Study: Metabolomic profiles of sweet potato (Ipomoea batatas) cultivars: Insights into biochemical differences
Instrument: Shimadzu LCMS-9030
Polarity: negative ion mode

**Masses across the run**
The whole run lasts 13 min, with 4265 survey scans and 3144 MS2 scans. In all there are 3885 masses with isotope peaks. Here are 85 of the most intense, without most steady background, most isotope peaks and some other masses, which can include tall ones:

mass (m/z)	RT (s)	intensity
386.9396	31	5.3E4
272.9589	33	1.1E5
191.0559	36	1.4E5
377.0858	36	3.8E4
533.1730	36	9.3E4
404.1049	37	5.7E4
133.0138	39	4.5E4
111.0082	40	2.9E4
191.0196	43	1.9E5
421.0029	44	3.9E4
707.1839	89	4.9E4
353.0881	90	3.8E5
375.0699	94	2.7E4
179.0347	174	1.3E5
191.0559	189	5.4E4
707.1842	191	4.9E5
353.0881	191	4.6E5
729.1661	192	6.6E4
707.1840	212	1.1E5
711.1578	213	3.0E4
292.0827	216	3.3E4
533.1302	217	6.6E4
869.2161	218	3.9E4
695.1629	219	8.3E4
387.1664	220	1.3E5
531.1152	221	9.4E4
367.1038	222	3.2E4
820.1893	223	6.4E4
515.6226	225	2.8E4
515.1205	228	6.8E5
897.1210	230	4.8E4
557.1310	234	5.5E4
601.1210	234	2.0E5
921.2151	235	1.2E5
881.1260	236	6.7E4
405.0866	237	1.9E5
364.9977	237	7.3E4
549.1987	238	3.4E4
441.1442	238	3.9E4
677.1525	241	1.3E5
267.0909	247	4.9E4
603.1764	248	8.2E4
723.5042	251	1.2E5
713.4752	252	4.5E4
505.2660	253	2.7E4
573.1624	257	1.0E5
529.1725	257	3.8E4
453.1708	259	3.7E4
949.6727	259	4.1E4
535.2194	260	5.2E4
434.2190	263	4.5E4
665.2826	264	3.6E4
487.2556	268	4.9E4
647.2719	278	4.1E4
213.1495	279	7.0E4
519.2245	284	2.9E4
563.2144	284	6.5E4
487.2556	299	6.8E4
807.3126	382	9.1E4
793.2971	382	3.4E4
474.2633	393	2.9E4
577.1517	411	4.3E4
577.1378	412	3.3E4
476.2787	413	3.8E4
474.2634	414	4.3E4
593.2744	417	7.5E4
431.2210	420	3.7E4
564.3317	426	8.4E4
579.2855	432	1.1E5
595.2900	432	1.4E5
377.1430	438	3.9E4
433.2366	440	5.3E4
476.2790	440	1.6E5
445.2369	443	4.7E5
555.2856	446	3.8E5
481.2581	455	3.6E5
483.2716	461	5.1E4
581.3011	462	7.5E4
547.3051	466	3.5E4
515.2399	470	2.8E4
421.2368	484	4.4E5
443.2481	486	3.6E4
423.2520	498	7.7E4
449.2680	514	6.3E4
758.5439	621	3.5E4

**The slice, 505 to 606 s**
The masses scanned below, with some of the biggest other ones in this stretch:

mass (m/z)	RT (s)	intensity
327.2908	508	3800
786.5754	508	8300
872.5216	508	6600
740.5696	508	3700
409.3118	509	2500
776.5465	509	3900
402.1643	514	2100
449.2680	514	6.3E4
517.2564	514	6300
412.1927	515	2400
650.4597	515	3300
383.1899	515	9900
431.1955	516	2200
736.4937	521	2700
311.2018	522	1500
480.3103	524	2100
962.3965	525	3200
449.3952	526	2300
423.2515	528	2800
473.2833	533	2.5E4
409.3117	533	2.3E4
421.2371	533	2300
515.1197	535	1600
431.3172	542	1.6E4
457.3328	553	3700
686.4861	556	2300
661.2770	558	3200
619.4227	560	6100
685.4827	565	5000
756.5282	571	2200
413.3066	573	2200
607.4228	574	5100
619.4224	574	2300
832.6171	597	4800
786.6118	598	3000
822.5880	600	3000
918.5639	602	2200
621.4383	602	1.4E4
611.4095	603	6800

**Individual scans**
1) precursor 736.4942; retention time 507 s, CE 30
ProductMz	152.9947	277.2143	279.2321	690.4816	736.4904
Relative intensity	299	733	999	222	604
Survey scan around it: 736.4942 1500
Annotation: C41H71NO8P-; most likely C41H72NO8P as [M-H]-. No structure assigned. A better scan would help confirm this.
Peak assignments:
152.9947: C3H6O5P-
279.2321: C18H31O2-
736.4904: precursor

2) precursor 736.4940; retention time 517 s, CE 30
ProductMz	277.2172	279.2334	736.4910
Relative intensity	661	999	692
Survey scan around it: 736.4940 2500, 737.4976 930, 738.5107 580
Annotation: C41H71NO8P-; most likely C41H72NO8P as [M-H]-. No structure assigned.
Peak assignments:
277.2172: C18H29O2-
279.2334: C18H31O2-
736.4910: precursor

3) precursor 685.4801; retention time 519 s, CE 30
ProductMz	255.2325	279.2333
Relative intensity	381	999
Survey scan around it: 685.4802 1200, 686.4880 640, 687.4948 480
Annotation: C38H70O8P-; most likely C38H71O8P as [M-H]-. No structure assigned. Class: Glycerophospholipids.
Peak assignments:
255.2325: C16H31O2-
279.2333: C18H31O2-

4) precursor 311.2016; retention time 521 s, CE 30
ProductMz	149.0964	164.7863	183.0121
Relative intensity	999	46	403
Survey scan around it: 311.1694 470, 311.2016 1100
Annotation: C21H27O2-; most likely C21H28O2 as [M-H]-. No structure assigned.
Structure candidates for C21H28O2 [M-H]-, most likely first:
2-[(3,5-diethyl-2-hydroxyphenyl)methyl]-4,6-diethylphenol, CCc1cc(CC)c(O)c(Cc2cc(CC)cc(CC)c2O)c1 0.10
Cc1cc(Cc2cc(C)c(C(C)C)cc2O)c(O)cc1C(C)C 0.07
2-tert-butyl-6-[(3-tert-butyl-2-hydroxyphenyl)methyl]phenol, CC(C)(C)c1cccc(Cc2cccc(C(C)(C)C)c2O)c1O 0.06
4-tert-butyl-2-[(5-tert-butyl-2-hydroxyphenyl)methyl]phenol, CC(C)(C)c1ccc(O)c(Cc2cc(C(C)(C)C)ccc2O)c1 0.06
other 0.71
Peak assignments:
149.0964: C10H13O- (loss of C11H14O)

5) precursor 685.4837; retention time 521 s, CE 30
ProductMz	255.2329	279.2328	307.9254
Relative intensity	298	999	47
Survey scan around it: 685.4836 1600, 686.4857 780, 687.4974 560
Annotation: Likely CCCCCC=CCC=CCCCCCCCC(=O)OC(COC(=O)CCCCCCCCCCCCCCC)COP(=O)(O)OC or a close isomer (C38H71O8P, [M-H]-).
Structure candidates for C38H71O8P [M-H]-, most likely first:
CCCCCC=CCC=CCCCCCCCC(=O)OC(COC(=O)CCCCCCCCCCCCCCC)COP(=O)(O)OC 0.40
other 0.60
Peak assignments:
255.2329: C16H31O2-
279.2328: C18H31O2-

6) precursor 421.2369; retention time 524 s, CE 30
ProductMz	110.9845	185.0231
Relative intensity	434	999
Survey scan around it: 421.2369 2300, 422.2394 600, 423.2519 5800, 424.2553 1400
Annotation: Tentative composition C20H38O7P-. A better scan would help confirm this.

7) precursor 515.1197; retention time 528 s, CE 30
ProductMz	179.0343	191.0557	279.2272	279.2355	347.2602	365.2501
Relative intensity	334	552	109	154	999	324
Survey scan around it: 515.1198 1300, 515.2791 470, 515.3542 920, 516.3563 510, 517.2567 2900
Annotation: Composition C25H23O12-; not identified further. The spectrum may be mixed.

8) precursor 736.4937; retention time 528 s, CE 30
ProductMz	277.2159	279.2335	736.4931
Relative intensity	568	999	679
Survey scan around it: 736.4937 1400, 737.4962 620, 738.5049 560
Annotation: C41H71NO8P-; most likely C41H72NO8P as [M-H]-. No structure assigned. Class: Glycerophospholipids.
Peak assignments:
277.2159: C18H29O2-
279.2335: C18H31O2-
736.4931: precursor

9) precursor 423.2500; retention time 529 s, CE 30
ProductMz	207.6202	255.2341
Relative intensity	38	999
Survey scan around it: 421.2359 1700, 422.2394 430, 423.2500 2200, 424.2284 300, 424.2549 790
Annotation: Composition C20H40O7P-; not identified further. A better scan would help confirm this.

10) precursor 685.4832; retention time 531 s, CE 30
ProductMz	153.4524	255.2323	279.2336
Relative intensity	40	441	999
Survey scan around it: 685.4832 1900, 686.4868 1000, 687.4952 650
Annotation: C38H70O8P-; most likely C38H71O8P as [M-H]-. No structure assigned.
Peak assignments:
255.2323: C16H31O2-
279.2336: C18H31O2-

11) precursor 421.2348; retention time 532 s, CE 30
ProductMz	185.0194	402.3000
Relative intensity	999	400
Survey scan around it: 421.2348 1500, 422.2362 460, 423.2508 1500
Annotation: Tentative composition C20H38O7P-. A better scan would help confirm this. Much of the strong signal is not assigned to this ion.

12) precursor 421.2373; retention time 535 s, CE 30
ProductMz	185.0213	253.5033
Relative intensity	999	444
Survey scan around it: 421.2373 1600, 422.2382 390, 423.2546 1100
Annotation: C20H38O7P-; most likely C20H39O7P as [M-H]-. No structure assigned. A better scan would help confirm this.
Structure candidates for C20H39O7P [M-H]-, most likely first:
CCCCCCC=CCCCCCCCC(=O)OCC(O)COP(=O)(O)OC (in silico) 0.10
other 0.90
Peak assignments:
185.0213: C4H10O6P-

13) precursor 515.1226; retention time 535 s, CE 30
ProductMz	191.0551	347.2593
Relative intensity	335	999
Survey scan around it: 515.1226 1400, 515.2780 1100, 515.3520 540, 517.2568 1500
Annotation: Composition C25H23O12-; not identified further. Much of the strong signal is not assigned to this ion. The spectrum may be mixed.

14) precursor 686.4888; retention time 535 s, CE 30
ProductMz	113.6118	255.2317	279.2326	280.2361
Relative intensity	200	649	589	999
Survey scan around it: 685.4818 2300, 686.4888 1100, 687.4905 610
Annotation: Composition C38H70O8P-; not identified further. The selected precursor is its M+1 isotope peak.

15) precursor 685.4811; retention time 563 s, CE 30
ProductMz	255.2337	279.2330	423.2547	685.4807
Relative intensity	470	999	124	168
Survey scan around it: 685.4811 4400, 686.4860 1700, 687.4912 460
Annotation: C38H70O8P-; most likely C38H71O8P as [M-H]-. No structure assigned.
Structure candidates for C38H71O8P [M-H]-, most likely first:
CCCCCC=CCC=CCCCCCCCC(=O)OCC(COP(=O)(O)OC)OC(=O)CCCCCCCCCCCCCCC (in silico) 0.13
CCCCCCC=CCCCCCCCC(=O)OCC(COP(=O)(O)OC)OC(=O)CCCCCCCC=CCCCCCCCC 0.11
CCCCCCCC=CCCCCCCCC(=O)OCC(COP(=O)(O)OC)OC(=O)CCCCCCCC=CCCCCCCC 0.04
other 0.72
Peak assignments:
279.2330: C18H31O2-
685.4807: precursor

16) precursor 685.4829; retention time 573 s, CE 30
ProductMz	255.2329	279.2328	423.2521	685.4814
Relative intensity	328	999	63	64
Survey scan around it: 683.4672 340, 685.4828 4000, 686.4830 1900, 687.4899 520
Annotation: C38H70O8P-; most likely C38H71O8P as [M-H]-. No structure assigned.
Structure candidates for C38H71O8P [M-H]-, most likely first:
CCCCCC=CCC=CCCCCCCCC(=O)OCC(COP(=O)(O)OC)OC(=O)CCCCCCCCCCCCCCC (in silico) 0.13
CCCCCCC=CCCCCCCCC(=O)OCC(COP(=O)(O)OC)OC(=O)CCCCCCCC=CCCCCCCCC 0.11
CCCCCCCC=CCCCCCCCC(=O)OCC(COP(=O)(O)OC)OC(=O)CCCCCCCC=CCCCCCCC 0.04
other 0.72
Peak assignments:
255.2329: C16H31O2-
279.2328: C18H31O2-
423.2521: C20H40O7P-
685.4814: precursor

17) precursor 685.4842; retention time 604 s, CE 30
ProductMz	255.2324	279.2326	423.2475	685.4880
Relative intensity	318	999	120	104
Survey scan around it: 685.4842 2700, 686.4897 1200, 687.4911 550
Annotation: [M-H]- of C38H71O8P: CCCCCC=CCC=CCCCCCCCC(=O)OC(COC(=O)CCCCCCCCCCCCCCC)COP(=O)(O)OC, or an isomer much like it.
Structure candidates for C38H71O8P [M-H]-, most likely first:
CCCCCC=CCC=CCCCCCCCC(=O)OC(COC(=O)CCCCCCCCCCCCCCC)COP(=O)(O)OC 0.16
CCCCCCCC=CCCCCCCCC(=O)OCC(COP(=O)(O)OC)OC(=O)CCCCCCCC=CCCCCCCC 0.05
CCCCCCC=CCC=CCCCCCCCC(=O)OC(COC(=O)CCCCCCCCCCCCCC)COP(=O)(O)OC 0.04
CCCCCC=CCC=CCCCCCCCC(=O)OCC(COP(=O)(O)OC)OC(=O)CCCCCCCCCCCCCCC (in silico) 0.03
other 0.72
Peak assignments:
255.2324: C16H31O2-
279.2326: C18H31O2-
685.4880: precursor

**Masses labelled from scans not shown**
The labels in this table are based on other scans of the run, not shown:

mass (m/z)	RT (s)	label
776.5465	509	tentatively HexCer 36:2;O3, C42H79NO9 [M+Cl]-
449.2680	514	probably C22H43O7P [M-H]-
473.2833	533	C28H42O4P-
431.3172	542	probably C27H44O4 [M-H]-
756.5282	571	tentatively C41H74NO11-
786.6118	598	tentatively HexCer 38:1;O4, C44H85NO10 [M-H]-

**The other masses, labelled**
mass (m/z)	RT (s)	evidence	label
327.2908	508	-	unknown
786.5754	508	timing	probably [M+HCOO]- of the molecule that gives 776.5465 (tentatively HexCer 36:2;O3)
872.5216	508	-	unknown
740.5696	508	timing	probably [M-H]- of the molecule that gives 776.5465 (tentatively HexCer 36:2;O3)
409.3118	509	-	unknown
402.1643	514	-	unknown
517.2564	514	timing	probably [M-H+HCOONa]- of the molecule that gives 449.2680 (C22H43O7P)
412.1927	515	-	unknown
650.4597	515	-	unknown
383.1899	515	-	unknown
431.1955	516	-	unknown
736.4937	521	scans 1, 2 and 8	probably C41H72NO8P [M-H]-
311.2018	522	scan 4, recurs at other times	probably C21H28O2 [M-H]- (perhaps background, or a peak's tail)
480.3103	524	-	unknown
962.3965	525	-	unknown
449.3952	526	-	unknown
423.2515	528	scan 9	probably C20H40O7P-
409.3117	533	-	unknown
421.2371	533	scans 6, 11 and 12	probably C20H39O7P [M-H]-
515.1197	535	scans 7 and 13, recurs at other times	probably C25H23O12- (the spectrum may be mixed) (perhaps background, or a peak's tail)
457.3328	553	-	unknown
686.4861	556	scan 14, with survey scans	probably an isotope peak of 685.4827
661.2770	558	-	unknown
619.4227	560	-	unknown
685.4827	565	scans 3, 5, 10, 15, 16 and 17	likely CCCCCC=CCC=CCCCCCCCC(=O)OC(COC(=O)CCCCCCCCCCCCCCC)COP(=O)(O)OC or an isomer, C38H71O8P [M-H]-
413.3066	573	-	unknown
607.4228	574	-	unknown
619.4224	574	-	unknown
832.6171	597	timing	probably [M+HCOO]- of the molecule that gives 786.6118 (tentatively HexCer 38:1;O4)
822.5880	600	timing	probably [M+Cl]- of the molecule that gives 786.6118 (tentatively HexCer 38:1;O4)
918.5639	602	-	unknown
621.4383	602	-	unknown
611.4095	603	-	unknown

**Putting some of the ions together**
- At 509 s, 3 masses probably come from one molecule, tentatively HexCer 36:2;O3 (C42H79NO9): 776.5465 [M+Cl]-, 740.5696 [M-H]- and 786.5754 [M+HCOO]-.
- At 514 s, 2 masses probably come from one molecule, C22H43O7P: 449.2680 [M-H]- and 517.2564 [M-H+HCOONa]-.
- At 598 s, 3 masses probably come from one molecule, tentatively HexCer 38:1;O4 (C44H85NO10): 786.6118 [M-H]-, 832.6171 [M+HCOO]- and 822.5880 [M+Cl]-.